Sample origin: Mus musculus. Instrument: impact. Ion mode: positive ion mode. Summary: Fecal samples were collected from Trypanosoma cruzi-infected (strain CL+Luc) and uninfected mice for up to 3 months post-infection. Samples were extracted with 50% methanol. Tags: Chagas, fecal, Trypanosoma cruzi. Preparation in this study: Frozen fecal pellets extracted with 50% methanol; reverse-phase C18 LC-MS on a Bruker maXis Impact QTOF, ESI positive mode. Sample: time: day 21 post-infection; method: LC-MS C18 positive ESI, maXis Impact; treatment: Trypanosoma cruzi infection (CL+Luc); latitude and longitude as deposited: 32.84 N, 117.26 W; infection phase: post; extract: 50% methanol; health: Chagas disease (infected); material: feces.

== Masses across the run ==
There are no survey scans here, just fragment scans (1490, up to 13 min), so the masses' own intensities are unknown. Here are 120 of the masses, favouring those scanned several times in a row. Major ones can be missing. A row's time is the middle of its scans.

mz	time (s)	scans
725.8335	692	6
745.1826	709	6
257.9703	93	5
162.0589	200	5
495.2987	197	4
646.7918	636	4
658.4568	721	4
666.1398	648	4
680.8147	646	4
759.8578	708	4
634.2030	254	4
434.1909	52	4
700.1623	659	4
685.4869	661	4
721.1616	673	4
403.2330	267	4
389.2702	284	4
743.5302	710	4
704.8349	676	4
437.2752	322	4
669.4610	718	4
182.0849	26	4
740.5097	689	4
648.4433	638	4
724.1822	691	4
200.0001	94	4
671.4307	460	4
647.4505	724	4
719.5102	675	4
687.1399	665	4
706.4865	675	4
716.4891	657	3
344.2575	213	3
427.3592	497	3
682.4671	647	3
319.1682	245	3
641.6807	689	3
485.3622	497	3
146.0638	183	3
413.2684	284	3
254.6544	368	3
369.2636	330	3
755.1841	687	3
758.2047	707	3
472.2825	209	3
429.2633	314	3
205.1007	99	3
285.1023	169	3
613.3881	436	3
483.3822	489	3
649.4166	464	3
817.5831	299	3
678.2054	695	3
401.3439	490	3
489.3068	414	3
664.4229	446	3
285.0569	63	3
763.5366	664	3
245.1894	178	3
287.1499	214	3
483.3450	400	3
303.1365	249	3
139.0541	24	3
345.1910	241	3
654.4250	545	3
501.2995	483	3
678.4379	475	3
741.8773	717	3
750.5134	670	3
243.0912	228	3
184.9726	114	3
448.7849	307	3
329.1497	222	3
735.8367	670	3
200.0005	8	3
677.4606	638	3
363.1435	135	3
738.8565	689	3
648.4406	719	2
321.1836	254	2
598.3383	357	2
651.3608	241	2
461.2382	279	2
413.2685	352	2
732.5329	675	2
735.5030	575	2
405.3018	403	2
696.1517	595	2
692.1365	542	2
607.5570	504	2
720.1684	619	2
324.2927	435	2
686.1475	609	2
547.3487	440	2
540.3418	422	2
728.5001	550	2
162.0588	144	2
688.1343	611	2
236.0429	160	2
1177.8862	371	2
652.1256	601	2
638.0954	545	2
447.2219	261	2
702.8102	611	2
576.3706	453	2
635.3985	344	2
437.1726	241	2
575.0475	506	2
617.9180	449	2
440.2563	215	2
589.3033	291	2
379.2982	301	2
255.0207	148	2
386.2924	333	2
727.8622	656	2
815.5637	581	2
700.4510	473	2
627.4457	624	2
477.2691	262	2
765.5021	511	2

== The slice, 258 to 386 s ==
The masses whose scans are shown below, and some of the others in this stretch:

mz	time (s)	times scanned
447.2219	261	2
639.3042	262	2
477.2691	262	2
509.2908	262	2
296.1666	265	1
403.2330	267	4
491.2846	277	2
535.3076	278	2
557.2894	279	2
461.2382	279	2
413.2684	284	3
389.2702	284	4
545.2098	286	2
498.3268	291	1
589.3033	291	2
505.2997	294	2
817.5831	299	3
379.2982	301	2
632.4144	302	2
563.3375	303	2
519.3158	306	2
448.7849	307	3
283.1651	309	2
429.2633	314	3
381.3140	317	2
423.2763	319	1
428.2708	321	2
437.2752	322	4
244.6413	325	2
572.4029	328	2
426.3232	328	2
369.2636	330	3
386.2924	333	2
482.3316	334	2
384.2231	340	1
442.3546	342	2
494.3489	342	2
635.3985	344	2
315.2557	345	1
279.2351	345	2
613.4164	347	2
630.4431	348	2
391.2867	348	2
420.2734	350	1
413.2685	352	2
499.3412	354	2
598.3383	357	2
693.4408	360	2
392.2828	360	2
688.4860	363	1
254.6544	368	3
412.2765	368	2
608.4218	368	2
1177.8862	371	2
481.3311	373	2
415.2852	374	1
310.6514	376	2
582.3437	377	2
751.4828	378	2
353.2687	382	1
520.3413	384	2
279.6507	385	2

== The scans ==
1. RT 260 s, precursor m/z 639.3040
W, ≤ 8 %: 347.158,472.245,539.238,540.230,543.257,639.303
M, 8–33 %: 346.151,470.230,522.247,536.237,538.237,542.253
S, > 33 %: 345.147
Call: Likely formula C33H42N4O9 ([M+H]+, ion C33H43N4O9+). Likely class: Tetrapyrroles and derivatives. This scan alone may not settle the call.
Annotated peaks: 639.303 = precursor; 542.253 = C28H36N3O8+ (loss of C5H7NO); 538.237 = C32H32N3O5+; 522.247 = C25H36N3O9+ (loss of C8H7N); 472.245 = C25H34N3O6+ (loss of C8H9NO3); 470.230 = C25H32N3O6+ (loss of C8H11NO3); 345.147 = C18H21N2O5+

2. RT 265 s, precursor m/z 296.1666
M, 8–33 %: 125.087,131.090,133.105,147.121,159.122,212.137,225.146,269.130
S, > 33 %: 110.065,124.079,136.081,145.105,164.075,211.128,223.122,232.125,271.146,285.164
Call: Tentative composition C19H22NO2+. Some main peaks are unassigned, so the spectrum may be mixed.

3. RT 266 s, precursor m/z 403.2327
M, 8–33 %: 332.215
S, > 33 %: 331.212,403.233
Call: Likely formula C18H36O8 ([M+Na]+, ion C18H36NaO8+).

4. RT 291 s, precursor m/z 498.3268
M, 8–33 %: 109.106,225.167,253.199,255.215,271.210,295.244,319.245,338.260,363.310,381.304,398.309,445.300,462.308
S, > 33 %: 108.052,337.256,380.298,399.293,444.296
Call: Likely CC(CCC(=O)NCCS(C)=O)C1CCC2C3C(O)CC4CC(O)CCC4(C)C3CC(O)C12C (C27H47NO5S, [M+H]+). Likely class: Steroids and steroid derivatives.
Candidates for C27H47NO5S [M+H]+, with the chance of each: CC(CCC(=O)NCCS(C)=O)C1CCC2C3C(O)CC4CC(O)CCC4(C)C3CC(O)C12C (0.71); not listed (0.29)
Annotated peaks: 462.308 = C27H44NO3S+ (loss of 2 H2O); 444.296 = C27H42NO2S+ (loss of 3 H2O); 319.245 = C24H31+; 271.210 = C16H31OS+; 255.215 = C16H31S+; 253.199 = C16H29S+; 225.167 = C14H25S+

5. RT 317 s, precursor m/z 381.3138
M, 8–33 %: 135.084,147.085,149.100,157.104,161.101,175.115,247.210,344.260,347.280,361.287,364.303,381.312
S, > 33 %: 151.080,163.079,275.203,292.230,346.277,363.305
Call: Tentative composition C22H41N2O3+. This scan alone may not settle the call. Some main peaks are unassigned, so the spectrum may be mixed.

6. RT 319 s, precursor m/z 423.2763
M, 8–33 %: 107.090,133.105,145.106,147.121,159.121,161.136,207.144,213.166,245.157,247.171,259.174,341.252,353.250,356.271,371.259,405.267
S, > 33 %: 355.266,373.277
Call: Ion formula C24H39O6+; adduct and structure open.

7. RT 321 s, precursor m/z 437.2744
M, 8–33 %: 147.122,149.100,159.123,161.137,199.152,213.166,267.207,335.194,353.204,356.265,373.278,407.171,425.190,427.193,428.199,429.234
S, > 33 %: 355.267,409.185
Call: Tentative composition C25H41O4S+.

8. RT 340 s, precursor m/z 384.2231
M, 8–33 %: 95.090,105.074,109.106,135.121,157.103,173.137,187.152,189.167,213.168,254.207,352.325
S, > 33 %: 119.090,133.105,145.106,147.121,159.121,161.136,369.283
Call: No confident match or formula.

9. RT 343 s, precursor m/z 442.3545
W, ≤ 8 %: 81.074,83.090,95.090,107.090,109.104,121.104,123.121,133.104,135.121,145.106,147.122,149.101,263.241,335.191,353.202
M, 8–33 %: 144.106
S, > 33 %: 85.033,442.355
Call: Tentative composition C25H48NO5+.

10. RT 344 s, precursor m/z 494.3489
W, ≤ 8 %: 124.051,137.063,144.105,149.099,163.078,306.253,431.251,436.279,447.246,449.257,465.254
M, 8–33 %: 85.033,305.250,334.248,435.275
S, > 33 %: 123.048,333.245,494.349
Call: Tentative composition C28H48NO6+. This scan alone may not settle the call.

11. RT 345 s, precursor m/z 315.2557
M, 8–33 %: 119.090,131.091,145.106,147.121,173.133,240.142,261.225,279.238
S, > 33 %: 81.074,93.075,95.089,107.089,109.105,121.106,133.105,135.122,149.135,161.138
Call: Likely formula C18H34O4 ([M+H]+, ion C18H35O4+). Some main peaks are unassigned, so the spectrum may be mixed.

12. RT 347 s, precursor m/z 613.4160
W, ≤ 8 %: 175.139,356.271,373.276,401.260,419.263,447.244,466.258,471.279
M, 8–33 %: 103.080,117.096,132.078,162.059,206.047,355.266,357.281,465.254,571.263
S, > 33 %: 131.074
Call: Tentative composition C30H61O12+. This scan alone may not settle the call. Some main peaks are unassigned, so the spectrum may be mixed.

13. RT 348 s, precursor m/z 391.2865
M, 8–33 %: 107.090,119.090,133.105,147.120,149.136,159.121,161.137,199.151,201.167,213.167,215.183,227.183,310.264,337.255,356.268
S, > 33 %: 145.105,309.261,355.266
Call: Ion formula C24H39O4+; adduct and structure open. This scan alone may not settle the call. Some main peaks are unassigned, so the spectrum may be mixed.

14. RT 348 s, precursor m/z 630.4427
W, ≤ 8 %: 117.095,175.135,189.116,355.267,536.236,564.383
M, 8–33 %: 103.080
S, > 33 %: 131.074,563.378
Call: Ion formula C30H64NO12+; adduct and structure open. This scan alone may not settle the call.

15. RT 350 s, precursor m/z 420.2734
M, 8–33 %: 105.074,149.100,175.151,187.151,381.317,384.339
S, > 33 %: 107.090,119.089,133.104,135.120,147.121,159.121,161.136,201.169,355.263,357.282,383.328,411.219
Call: Unassigned.

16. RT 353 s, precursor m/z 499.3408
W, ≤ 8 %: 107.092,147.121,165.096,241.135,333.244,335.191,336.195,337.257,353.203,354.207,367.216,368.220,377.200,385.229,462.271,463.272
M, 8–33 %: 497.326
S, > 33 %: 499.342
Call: Tentative composition C29H48NaO5+. This scan alone may not settle the call.

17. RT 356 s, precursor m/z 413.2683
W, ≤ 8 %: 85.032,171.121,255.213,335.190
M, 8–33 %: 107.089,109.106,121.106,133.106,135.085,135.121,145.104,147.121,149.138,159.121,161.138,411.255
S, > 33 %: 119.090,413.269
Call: Likely formula C24H38O4 ([M+Na]+, ion C24H38NaO4+). Some main peaks are unassigned, so the spectrum may be mixed.

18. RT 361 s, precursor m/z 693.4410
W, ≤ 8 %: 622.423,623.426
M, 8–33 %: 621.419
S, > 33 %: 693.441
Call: Likely formula C33H66O13 ([M+Na]+, ion C33H66NaO13+). This ion alone may not settle the call.
Annotated peaks: 693.441 = precursor; 621.419 = C30H62NaO11+ (loss of C3H4O2)

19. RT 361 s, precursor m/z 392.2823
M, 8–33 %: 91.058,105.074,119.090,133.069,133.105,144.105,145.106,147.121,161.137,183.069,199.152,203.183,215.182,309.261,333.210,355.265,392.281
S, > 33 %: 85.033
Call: Tentative composition C23H38NO4+. Some main peaks are unassigned, so the spectrum may be mixed.

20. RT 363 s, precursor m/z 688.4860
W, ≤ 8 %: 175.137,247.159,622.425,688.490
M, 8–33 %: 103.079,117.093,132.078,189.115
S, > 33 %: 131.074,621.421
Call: Elutes with scan 18, and the two masses fit one molecule, C33H66O13, as [M+Na]+ there and [M+NH4]+ here. The ion is then C33H70NO13+.
Annotated peaks: 688.490 = precursor; 621.421 = C32H61O11+; 189.115 = C12H15NO+•

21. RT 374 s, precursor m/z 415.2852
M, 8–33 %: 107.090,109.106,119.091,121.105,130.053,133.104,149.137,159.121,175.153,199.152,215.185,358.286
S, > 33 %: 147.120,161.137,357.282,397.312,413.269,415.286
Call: Ion formula C24H40NaO4+; adduct and structure open. This scan alone may not settle the call. Some main peaks are unassigned, so the spectrum may be mixed.

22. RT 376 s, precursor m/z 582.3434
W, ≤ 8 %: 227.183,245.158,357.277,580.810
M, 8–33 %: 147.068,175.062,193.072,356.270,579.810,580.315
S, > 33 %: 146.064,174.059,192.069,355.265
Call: Ion formula C34H48NO7+; adduct and structure open. This scan alone may not settle the call. Some main peaks are unassigned, so the spectrum may be mixed.

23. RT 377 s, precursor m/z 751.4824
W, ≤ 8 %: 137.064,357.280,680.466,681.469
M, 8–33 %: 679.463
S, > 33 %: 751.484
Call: Tentative composition C36H72NaO14+. This ion alone may not settle the call.

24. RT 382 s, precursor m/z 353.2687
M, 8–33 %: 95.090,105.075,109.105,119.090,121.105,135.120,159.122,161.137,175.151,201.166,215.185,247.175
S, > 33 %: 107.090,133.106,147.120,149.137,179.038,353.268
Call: Tentative composition C21H37O4+. This scan alone may not settle the call. Some main peaks are unassigned, so the spectrum may be mixed.

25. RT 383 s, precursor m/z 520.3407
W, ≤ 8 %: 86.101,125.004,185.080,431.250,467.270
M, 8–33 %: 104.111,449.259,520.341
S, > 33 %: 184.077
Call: Likely formula C26H50NO7P ([M+H]+, ion C26H51NO7P+).
Annotated peaks: 520.341 = precursor; 184.077 = C12H10NO+

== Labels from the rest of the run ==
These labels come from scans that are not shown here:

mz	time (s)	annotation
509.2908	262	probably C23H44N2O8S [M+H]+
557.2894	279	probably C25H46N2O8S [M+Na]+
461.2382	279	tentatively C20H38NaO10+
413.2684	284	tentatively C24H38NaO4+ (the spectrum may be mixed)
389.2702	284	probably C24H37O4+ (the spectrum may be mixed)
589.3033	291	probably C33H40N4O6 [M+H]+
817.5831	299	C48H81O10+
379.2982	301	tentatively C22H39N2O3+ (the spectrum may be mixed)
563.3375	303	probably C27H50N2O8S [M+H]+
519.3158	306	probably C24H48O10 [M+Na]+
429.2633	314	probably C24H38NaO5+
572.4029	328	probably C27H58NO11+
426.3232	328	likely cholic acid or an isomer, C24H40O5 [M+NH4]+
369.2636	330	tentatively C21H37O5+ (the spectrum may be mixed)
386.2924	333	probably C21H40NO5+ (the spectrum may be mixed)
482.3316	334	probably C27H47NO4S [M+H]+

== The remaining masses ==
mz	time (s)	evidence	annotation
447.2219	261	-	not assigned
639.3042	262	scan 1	probably C33H42N4O9 [M+H]+
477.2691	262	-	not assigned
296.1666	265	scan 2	tentatively C19H22NO2+ (the spectrum may be mixed)
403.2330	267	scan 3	probably C18H36O8 [M+Na]+
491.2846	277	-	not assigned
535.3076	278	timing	probably [M+H]+ of the molecule that gives 557.2894 (C25H46N2O8S)
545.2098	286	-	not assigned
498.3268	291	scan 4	likely CC(CCC(=O)NCCS(C)=O)C1CCC2C3C(O)CC4CC(O)CCC4(C)C3CC(O)C12C, C27H47NO5S [M+H]+
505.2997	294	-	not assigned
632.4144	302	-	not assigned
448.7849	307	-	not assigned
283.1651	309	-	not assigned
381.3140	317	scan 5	tentatively C22H41N2O3+ (the spectrum may be mixed)
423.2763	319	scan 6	probably C24H39O6+
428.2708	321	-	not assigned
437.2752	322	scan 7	tentatively C25H41O4S+
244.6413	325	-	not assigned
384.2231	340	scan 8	not assigned
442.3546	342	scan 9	tentatively C25H48NO5+
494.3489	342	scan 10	tentatively C28H48NO6+
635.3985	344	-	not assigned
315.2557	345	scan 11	probably C18H34O4 [M+H]+ (the spectrum may be mixed)
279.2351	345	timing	probably [M+H-2H2O]+ of the molecule that gives 315.2557 (C18H34O4)
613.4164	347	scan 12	tentatively C30H61O12+ (the spectrum may be mixed)
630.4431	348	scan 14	probably C30H64NO12+
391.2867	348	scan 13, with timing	probably [M+H]+ of the molecule that gives 413.2685 (C24H38O4)
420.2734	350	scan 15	not assigned
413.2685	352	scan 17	probably C24H38O4 [M+Na]+ (the spectrum may be mixed)
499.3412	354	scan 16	tentatively C29H48NaO5+
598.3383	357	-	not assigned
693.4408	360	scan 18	probably C33H66O13 [M+Na]+
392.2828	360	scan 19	tentatively C23H38NO4+ (the spectrum may be mixed)
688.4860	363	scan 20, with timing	probably [M+NH4]+ of the molecule that gives 693.4408 (C33H66O13)
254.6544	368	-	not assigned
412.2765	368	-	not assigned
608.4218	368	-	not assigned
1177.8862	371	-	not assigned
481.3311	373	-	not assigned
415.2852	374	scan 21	probably C24H40NaO4+ (the spectrum may be mixed)
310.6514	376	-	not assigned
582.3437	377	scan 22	probably C34H48NO7+ (the spectrum may be mixed)
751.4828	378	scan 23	tentatively C36H72NaO14+
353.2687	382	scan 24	tentatively C21H37O4+ (the spectrum may be mixed)
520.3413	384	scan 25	probably C26H50NO7P [M+H]+
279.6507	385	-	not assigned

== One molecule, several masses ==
- At 279 s, 2 masses probably come from one molecule, C25H46N2O8S: 557.2894 [M+Na]+ and 535.3076 [M+H]+.
- At 345 s, 2 masses probably come from one molecule, C18H34O4: 315.2557 [M+H]+ and 279.2351 [M+H-2H2O]+.
- At 352 s, 2 masses probably come from one molecule, C24H38O4: 413.2685 [M+Na]+ and 391.2867 [M+H]+.
- At 360 s, 2 masses probably come from one molecule, C33H66O13: 693.4408 [M+Na]+ and 688.4860 [M+NH4]+.